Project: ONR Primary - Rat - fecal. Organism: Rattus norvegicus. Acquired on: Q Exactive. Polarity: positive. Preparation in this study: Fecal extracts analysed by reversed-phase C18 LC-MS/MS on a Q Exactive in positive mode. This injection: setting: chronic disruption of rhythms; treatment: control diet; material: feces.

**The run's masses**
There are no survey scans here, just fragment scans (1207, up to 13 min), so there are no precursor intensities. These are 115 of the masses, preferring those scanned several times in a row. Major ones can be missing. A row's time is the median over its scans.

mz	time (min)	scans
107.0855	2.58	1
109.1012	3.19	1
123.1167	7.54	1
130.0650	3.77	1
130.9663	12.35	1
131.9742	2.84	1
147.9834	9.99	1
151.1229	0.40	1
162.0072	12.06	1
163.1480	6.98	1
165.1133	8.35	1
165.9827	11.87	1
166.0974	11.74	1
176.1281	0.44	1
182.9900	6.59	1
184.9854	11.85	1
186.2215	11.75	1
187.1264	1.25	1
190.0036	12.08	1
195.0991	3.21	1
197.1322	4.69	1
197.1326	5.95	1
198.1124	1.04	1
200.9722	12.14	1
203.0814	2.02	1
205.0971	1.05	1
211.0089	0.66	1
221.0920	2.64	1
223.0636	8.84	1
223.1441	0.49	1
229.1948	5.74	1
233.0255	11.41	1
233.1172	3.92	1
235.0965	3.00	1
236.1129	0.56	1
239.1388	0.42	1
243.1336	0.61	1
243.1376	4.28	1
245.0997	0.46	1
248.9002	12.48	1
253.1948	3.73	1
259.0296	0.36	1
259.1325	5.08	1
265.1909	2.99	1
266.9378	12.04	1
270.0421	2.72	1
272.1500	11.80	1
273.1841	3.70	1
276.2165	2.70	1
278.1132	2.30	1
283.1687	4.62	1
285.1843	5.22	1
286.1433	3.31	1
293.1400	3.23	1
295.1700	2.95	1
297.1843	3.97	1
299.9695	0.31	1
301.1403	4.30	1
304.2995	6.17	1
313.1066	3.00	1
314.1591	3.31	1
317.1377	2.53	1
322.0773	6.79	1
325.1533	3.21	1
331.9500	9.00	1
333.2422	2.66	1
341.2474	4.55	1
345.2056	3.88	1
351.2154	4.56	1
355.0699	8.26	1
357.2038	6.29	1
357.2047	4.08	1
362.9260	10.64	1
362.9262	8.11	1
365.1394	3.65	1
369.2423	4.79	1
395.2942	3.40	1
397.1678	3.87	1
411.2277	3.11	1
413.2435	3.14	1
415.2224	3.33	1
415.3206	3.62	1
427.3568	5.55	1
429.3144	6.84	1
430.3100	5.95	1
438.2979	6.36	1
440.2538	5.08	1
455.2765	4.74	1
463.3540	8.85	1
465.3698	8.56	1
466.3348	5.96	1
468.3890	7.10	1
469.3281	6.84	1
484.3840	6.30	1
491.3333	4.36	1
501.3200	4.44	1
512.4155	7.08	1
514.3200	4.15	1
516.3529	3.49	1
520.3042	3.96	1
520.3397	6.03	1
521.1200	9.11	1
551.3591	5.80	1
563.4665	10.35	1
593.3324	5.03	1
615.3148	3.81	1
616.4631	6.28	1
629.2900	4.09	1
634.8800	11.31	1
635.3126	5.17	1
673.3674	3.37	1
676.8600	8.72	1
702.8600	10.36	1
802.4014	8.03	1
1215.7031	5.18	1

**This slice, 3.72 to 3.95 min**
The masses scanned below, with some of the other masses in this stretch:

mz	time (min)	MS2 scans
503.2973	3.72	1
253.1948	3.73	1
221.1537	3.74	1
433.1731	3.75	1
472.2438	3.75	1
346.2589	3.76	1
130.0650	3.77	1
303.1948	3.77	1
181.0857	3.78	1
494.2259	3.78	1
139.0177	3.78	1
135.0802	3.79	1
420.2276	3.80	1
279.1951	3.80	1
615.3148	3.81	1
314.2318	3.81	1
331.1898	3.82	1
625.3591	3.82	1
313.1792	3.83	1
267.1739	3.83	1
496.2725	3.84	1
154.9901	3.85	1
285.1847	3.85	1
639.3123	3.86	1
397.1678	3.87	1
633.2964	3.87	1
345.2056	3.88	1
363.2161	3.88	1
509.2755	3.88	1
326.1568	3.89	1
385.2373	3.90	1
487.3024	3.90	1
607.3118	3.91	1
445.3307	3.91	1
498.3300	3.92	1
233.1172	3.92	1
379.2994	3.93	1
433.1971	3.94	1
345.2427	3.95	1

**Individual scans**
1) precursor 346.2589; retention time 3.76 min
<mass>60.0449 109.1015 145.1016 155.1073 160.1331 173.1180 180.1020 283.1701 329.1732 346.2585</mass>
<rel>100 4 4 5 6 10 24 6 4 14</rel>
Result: Best ion formula, uncertain: C18H36NO5+. This scan alone may not settle the call.
Peak assignments: 346.2585 C18H36NO5+ precursor; 180.1020 C10H14NO2+; 173.1180 C9H17O3+; 160.1331 C8H18NO2+; 155.1073 C9H15O2+; 145.1016 C11H13+; 109.1015 C8H13+; 60.0449 C2H6NO+

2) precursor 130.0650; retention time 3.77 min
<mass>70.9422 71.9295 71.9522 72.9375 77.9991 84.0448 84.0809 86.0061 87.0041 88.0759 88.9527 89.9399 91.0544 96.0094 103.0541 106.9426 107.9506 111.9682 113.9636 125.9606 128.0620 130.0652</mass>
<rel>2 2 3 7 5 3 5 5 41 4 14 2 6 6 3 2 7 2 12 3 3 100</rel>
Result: Best ion formula, uncertain: C9H8N+. This ion alone may not settle the call.

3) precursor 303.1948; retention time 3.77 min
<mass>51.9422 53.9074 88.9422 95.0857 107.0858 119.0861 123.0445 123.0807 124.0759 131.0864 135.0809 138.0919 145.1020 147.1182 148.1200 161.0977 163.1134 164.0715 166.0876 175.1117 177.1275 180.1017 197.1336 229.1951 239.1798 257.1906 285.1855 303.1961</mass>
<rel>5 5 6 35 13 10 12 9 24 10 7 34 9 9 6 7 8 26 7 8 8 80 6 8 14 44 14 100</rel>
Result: Composition C19H27O3+; not identified further. This scan alone may not settle the call.
Peak assignments: 303.1961 C19H27O3+ precursor; 285.1855 C19H25O2+; 257.1906 C18H25O+; 239.1798 C18H23+; 229.1951 C17H25+; 197.1336 C15H17+; 177.1275 C12H17O+; 175.1117 C12H15O+; 145.1020 C11H13+; 135.0809 C9H11O+; 131.0864 C10H11+; 123.0807 C8H11O+; 123.0445 C7H7O2+; 119.0861 C9H11+; 107.0858 C8H11+; 95.0857 C7H11+

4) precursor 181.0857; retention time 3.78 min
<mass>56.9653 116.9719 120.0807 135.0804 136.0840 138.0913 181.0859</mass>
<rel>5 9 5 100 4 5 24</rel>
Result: C10H13O3+; most likely C10H12O3 as [M+H]+. No structure assigned.
Peak assignments: 181.0859 C10H13O3+ precursor; 135.0804 C9H11O+

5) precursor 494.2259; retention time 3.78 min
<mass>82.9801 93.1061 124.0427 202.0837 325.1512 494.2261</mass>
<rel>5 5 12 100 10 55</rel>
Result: Best ion formula, uncertain: C25H33N3NaO6+.
Peak assignments: 494.2261 C25H33N3NaO6+ precursor; 325.1512 C17H22N2NaO3+; 202.0837 C10H13NNaO2+

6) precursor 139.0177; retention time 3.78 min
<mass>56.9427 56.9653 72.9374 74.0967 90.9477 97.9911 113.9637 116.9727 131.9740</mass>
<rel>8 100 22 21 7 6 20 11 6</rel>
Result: Likely inorganic or metal-containing ion.

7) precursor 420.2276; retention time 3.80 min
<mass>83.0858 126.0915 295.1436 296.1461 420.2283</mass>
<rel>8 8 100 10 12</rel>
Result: C25H30N3O3+; most likely C25H29N3O3 as [M+H]+. No structure assigned.
Peak assignments: 420.2283 C25H30N3O3+ precursor; 295.1436 C18H19N2O2+; 126.0915 C7H12NO+; 83.0858 C6H11+

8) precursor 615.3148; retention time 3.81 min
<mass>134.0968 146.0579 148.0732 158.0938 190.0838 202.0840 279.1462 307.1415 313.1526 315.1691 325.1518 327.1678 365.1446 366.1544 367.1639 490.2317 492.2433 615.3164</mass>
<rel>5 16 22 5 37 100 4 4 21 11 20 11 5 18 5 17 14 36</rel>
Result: Tentatively Urobilinogen, CCC1=C(C)C(Cc2[nH]c(Cc3[nH]c(CC4NC(=O)C(C)=C4CC)c(C)c3CCC(=O)O)c(CCC(=O)O)c2C)NC1=O (C33H44N4O6, [M+Na]+).
Peak assignments: 615.3164 C33H44N4NaO6+ precursor; 492.2433 C32H32N2O3+•; 490.2317 C26H33N3NaO5+; 313.1526 C16H22N2NaO3+; 202.0840 C10H13NNaO2+; 190.0838 C9H13NNaO2+; 158.0938 C9H13NNa+; 148.0732 C7H11NNaO+; 146.0579 C7H9NNaO+; 134.0968 C9H12N+
Possible structures for C33H44N4O6 [M+Na]+ (probability): Urobilinogen, CCC1=C(C)C(Cc2[nH]c(Cc3[nH]c(CC4NC(=O)C(C)=C4CC)c(C)c3CCC(=O)O)c(CCC(=O)O)c2C)NC1=O, p=0.62; CCC1=C(C)C(Cc2[nH]c(Cc3[nH]c(CC4NC(=O)C(CC)=C4C)c(C)c3CCC(=O)O)c(CCC(=O)O)c2C)NC1=O, p=0.04; not listed, p=0.34

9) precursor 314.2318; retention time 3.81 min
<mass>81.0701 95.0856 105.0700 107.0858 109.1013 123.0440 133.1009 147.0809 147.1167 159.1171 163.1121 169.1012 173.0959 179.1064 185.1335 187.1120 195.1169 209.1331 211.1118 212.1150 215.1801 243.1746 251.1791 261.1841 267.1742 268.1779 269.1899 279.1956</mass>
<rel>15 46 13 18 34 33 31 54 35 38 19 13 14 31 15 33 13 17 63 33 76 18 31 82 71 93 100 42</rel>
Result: C17H32NO4+; most likely C17H28O4 as [M+NH4]+. No structure assigned. This scan alone may not settle the call.
Peak assignments: 279.1956 C17H27O3+; 261.1841 C17H25O2+; 243.1746 C17H23O+; 215.1801 C16H23+; 185.1335 C14H17+; 169.1012 C13H13+; 163.1121 C11H15O+; 159.1171 C12H15+; 147.1167 C11H15+; 147.0809 C10H11O+; 133.1009 C10H13+; 123.0440 C7H7O2+; 109.1013 C8H13+; 107.0858 C8H11+; 105.0700 C8H9+; 95.0856 C7H11+; 81.0701 C6H9+

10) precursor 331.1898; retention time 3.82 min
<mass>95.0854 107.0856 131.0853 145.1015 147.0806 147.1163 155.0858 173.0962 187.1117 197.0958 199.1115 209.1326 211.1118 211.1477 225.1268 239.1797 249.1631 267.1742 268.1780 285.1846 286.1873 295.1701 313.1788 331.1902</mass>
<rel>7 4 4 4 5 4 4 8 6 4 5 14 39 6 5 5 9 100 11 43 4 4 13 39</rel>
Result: [M+H]+ of C20H26O4; a weak lead is 15-Hydroxy-7-oxodehydroabietic acid, CC(C)(O)c1ccc2c(c1)C(=O)CC1C(C)(C(=O)O)CCCC21C or something close to it.
Peak assignments: 331.1902 C20H27O4+ precursor; 313.1788 C20H25O3+; 295.1701 C20H23O2+; 285.1846 C19H25O2+; 267.1742 C19H23O+; 249.1631 C19H21+; 239.1797 C18H23+; 225.1268 C16H17O+; 211.1477 C16H19+; 211.1118 C15H15O+; 209.1326 C16H17+; 199.1115 C14H15O+; 197.0958 C14H13O+; 187.1117 C13H15O+; 173.0962 C12H13O+; 155.0858 C12H11+; 147.1163 C11H15+; 147.0806 C10H11O+; 145.1015 C11H13+; 131.0853 C10H11+; 107.0856 C8H11+; 95.0854 C7H11+
Possible structures for C20H26O4 [M+H]+ (probability): 15-Hydroxy-7-oxodehydroabietic acid, CC(C)(O)c1ccc2c(c1)C(=O)CC1C(C)(C(=O)O)CCCC21C, p=0.24; C=C(CO)c1ccc2c(c1)C(O)CC1C(C)(C(=O)O)CCCC21C, p=0.12; not listed, p=0.64

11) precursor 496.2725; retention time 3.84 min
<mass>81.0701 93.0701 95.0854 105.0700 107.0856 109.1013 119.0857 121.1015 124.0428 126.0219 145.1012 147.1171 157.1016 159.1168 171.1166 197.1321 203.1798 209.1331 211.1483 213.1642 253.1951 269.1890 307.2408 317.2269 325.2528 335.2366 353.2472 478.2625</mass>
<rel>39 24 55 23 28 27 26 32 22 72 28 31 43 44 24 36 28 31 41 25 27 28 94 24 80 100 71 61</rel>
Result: C26H42NO6S+; most likely C26H41NO6S as [M+H]+. No structure assigned.
Peak assignments: 478.2625 C26H40NO5S+; 353.2472 C24H33O2+; 335.2366 C24H31O+; 325.2528 C23H33O+; 317.2269 C24H29+; 269.1890 C19H25O+; 253.1951 C19H25+; 213.1642 C16H21+; 211.1483 C16H19+; 209.1331 C16H17+; 203.1798 C15H23+; 197.1321 C15H17+; 171.1166 C13H15+; 159.1168 C12H15+; 157.1016 C12H13+; 147.1171 C11H15+; 145.1012 C11H13+; 126.0219 C2H8NO3S+; 124.0428 C3H10NO2S+; 121.1015 C9H13+; 119.0857 C9H11+; 109.1013 C8H13+; 107.0856 C8H11+; 105.0700 C8H9+; 95.0854 C7H11+; 93.0701 C7H9+; 81.0701 C6H9+
Possible structures for C26H41NO6S [M+H]+ (probability): CC(=CCC(=O)NCCS(=O)(=O)O)C1CCC2C3C(=O)CC4CC(O)CCC4(C)C3CCC12C (in silico), p=0.09; CC(CCC(=O)NCCS(=O)(=O)O)C1CCC2C3CCC4CC(O)CCC4(C)C3=CC(=O)C12C (in silico), p=0.06; not listed, p=0.85

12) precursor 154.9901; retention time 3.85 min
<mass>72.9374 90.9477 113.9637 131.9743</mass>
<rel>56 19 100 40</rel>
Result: Likely inorganic or metal-containing ion.

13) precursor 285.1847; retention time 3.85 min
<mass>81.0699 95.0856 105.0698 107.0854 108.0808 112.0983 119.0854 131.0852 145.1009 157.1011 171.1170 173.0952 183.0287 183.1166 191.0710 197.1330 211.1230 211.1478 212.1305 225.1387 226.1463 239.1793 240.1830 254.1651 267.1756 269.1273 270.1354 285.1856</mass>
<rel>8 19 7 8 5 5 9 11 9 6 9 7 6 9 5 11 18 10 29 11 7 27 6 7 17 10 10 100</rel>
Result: Best ion formula, uncertain: C19H25O2+. May be an in-source fragment.
Peak assignments: 285.1856 C19H25O2+ precursor; 267.1756 C19H23O+; 239.1793 C18H23+; 211.1478 C16H19+; 197.1330 C15H17+; 183.1166 C14H15+; 171.1170 C13H15+; 157.1011 C12H13+; 145.1009 C11H13+; 131.0852 C10H11+; 119.0854 C9H11+; 107.0854 C8H11+; 105.0698 C8H9+; 95.0856 C7H11+; 81.0699 C6H9+

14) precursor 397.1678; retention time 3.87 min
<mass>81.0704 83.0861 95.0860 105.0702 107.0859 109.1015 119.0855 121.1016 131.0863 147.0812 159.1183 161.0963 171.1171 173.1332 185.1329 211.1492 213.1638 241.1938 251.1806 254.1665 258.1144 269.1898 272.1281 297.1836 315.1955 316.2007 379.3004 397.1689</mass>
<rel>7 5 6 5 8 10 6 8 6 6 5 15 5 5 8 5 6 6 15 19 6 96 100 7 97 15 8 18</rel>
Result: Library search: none. No formula scored well. Small ions: 171.1171 C13H15+, 131.0863 C10H11+, 121.1016 C9H13+, 119.0855 C9H11+, 109.1015 C8H13+, 107.0859 C8H11+, 95.0860 C7H11+, 83.0861 C6H11+, 81.0704 C6H9+.

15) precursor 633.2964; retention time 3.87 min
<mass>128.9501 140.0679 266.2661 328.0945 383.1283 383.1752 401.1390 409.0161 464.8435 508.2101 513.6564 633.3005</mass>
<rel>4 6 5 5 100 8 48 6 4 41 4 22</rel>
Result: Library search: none. Ranked ion formulas (unconfirmed): C39H41N2O6+, score 0.08.

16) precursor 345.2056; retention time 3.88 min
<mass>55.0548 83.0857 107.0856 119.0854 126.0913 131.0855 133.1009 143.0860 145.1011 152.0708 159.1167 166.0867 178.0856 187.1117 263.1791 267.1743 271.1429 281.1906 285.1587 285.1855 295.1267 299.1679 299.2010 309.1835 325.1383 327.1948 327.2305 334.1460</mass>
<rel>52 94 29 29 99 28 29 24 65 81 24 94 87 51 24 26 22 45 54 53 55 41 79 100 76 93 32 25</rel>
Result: Composition C21H29O4+; not identified further.
Peak assignments: 327.1948 C21H27O3+; 299.2010 C20H27O2+; 285.1855 C19H25O2+; 281.1906 C20H25O+; 267.1743 C19H23O+; 263.1791 C20H23+; 187.1117 C13H15O+; 159.1167 C12H15+; 145.1011 C11H13+; 143.0860 C11H11+; 133.1009 C10H13+; 131.0855 C10H11+; 119.0854 C9H11+; 107.0856 C8H11+; 83.0857 C6H11+; 55.0548 C4H7+

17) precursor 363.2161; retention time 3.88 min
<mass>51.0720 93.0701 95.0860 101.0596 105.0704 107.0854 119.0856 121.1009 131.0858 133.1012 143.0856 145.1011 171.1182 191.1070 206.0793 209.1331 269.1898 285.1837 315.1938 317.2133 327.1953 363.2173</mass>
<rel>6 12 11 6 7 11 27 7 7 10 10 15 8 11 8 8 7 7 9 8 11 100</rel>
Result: Tentatively 17,21-dihydroxy-5beta-pregnane-3,11,20-trione, CC12CCC(=O)CC1CCC1C2C(=O)CC2(C)C1CCC2(O)C(=O)CO (C21H30O5, [M+H]+).
Peak assignments: 363.2173 C21H31O5+ precursor; 327.1953 C21H27O3+; 269.1898 C19H25O+; 191.1070 C12H15O2+; 145.1011 C11H13+; 143.0856 C11H11+; 133.1012 C10H13+; 131.0858 C10H11+; 121.1009 C9H13+; 119.0856 C9H11+; 107.0854 C8H11+; 105.0704 C8H9+; 101.0596 C5H9O2+; 95.0860 C7H11+; 93.0701 C7H9+
Possible structures for C21H30O5 [M+H]+ (probability): 17,21-dihydroxy-5beta-pregnane-3,11,20-trione, CC12CCC(=O)CC1CCC1C2C(=O)CC2(C)C1CCC2(O)C(=O)CO, p=0.63; Hirundigenin, CC12OCC3OC4(O)C5CC=C6CC(O)CCC6(C)C5CCC4(CO1)C32, p=0.05; not listed, p=0.32

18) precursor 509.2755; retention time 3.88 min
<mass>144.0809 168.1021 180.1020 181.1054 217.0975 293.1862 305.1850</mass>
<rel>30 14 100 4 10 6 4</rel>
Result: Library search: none. Ranked ion formulas (unconfirmed): C28H37N4O5+, score 0.22. Small ions: 144.0809 C10H10N+.

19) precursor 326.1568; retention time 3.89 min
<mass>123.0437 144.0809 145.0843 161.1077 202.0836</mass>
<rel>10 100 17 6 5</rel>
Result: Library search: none. No formula scored well. Small ions: 144.0809 C10H10N+.

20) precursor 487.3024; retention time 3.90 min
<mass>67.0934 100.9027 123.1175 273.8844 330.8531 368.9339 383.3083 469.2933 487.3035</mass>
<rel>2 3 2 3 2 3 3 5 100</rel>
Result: C27H44NaO6+; most likely C27H44O6 as [M+Na]+. No structure assigned.

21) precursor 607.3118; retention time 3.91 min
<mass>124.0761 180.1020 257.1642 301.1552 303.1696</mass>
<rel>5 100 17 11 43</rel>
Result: Best ion formula, uncertain: C33H43N4O7+.
Peak assignments: 303.1696 C17H23N2O3+; 301.1552 C17H21N2O3+; 257.1642 C16H21N2O+; 180.1020 C10H14NO2+; 124.0761 C7H10NO+

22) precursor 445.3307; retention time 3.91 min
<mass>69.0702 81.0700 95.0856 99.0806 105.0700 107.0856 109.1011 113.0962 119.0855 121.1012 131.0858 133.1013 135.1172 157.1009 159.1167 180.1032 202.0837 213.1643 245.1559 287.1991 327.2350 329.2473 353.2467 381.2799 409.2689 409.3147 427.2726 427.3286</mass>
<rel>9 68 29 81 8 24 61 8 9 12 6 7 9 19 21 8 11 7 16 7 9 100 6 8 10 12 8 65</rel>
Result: C28H45O4+; most likely C28H44O4 as [M+H]+. No structure assigned.
Peak assignments: 381.2799 C26H37O2+; 329.2473 C22H33O2+; 213.1643 C16H21+; 159.1167 C12H15+; 157.1009 C12H13+; 135.1172 C10H15+; 133.1013 C10H13+; 131.0858 C10H11+; 121.1012 C9H13+; 119.0855 C9H11+; 113.0962 C7H13O+; 109.1011 C8H13+; 107.0856 C8H11+; 105.0700 C8H9+; 99.0806 C6H11O+; 95.0856 C7H11+; 81.0700 C6H9+; 69.0702 C5H9+

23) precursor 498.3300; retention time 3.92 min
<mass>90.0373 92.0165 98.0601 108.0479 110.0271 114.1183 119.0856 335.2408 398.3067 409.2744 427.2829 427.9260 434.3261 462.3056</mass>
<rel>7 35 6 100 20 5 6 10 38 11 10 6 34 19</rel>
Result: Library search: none. No formula scored well. Small ions: 119.0856 C9H11+, 98.0601 C5H8NO+.

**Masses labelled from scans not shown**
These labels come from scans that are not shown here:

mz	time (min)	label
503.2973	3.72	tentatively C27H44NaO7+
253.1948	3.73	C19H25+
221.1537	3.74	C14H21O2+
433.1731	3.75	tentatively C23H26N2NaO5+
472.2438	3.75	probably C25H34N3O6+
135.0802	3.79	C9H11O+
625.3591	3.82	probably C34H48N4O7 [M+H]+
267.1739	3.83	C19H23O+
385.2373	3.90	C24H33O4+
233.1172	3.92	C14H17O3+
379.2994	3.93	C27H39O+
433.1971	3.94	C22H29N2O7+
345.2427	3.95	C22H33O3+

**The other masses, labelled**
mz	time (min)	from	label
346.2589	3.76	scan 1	tentatively C18H36NO5+
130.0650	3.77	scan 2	tentatively C9H8N+
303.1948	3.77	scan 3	probably C19H27O3+
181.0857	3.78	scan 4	probably C10H12O3 [M+H]+
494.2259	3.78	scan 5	tentatively C25H33N3NaO6+
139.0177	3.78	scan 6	probably an inorganic or metal-containing ion
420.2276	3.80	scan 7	probably C25H29N3O3 [M+H]+
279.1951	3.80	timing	probably [M+H-H2O]+ of the molecule that gives 314.2318 (C17H28O4)
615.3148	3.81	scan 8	tentatively Urobilinogen, C33H44N4O6 [M+Na]+
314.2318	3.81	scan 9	probably C17H28O4 [M+NH4]+
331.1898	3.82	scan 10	tentatively 15-Hydroxy-7-oxodehydroabietic acid or an isomer, C20H26O4 [M+H]+
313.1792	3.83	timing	probably [M+H-H2O]+ of the molecule that gives 331.1898 (tentatively 15-Hydroxy-7-oxodehydroabietic acid or an isomer)
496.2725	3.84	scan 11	probably C26H41NO6S [M+H]+
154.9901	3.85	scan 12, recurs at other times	probably an inorganic or metal-containing ion (perhaps background, or a peak's tail)
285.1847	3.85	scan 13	tentatively C19H25O2+
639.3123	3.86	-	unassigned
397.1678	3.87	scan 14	unassigned
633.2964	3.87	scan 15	unassigned
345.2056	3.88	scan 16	C21H29O4+
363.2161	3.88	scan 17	tentatively 17,21-dihydroxy-5beta-pregnane-3,11,20-trione, C21H30O5 [M+H]+
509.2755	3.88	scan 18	unassigned
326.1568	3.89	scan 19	unassigned
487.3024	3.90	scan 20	probably C27H44O6 [M+Na]+
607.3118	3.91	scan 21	tentatively C33H43N4O7+
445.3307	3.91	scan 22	probably C28H44O4 [M+H]+
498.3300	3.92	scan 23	unassigned

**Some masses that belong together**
- At 3.81 min, 2 masses probably come from one molecule, C17H28O4: 314.2318 [M+NH4]+ and 279.1951 [M+H-H2O]+.
- At 3.82 min, 2 masses probably come from one molecule, tentatively 15-Hydroxy-7-oxodehydroabietic acid or an isomer (C20H26O4): 331.1898 [M+H]+ and 313.1792 [M+H-H2O]+.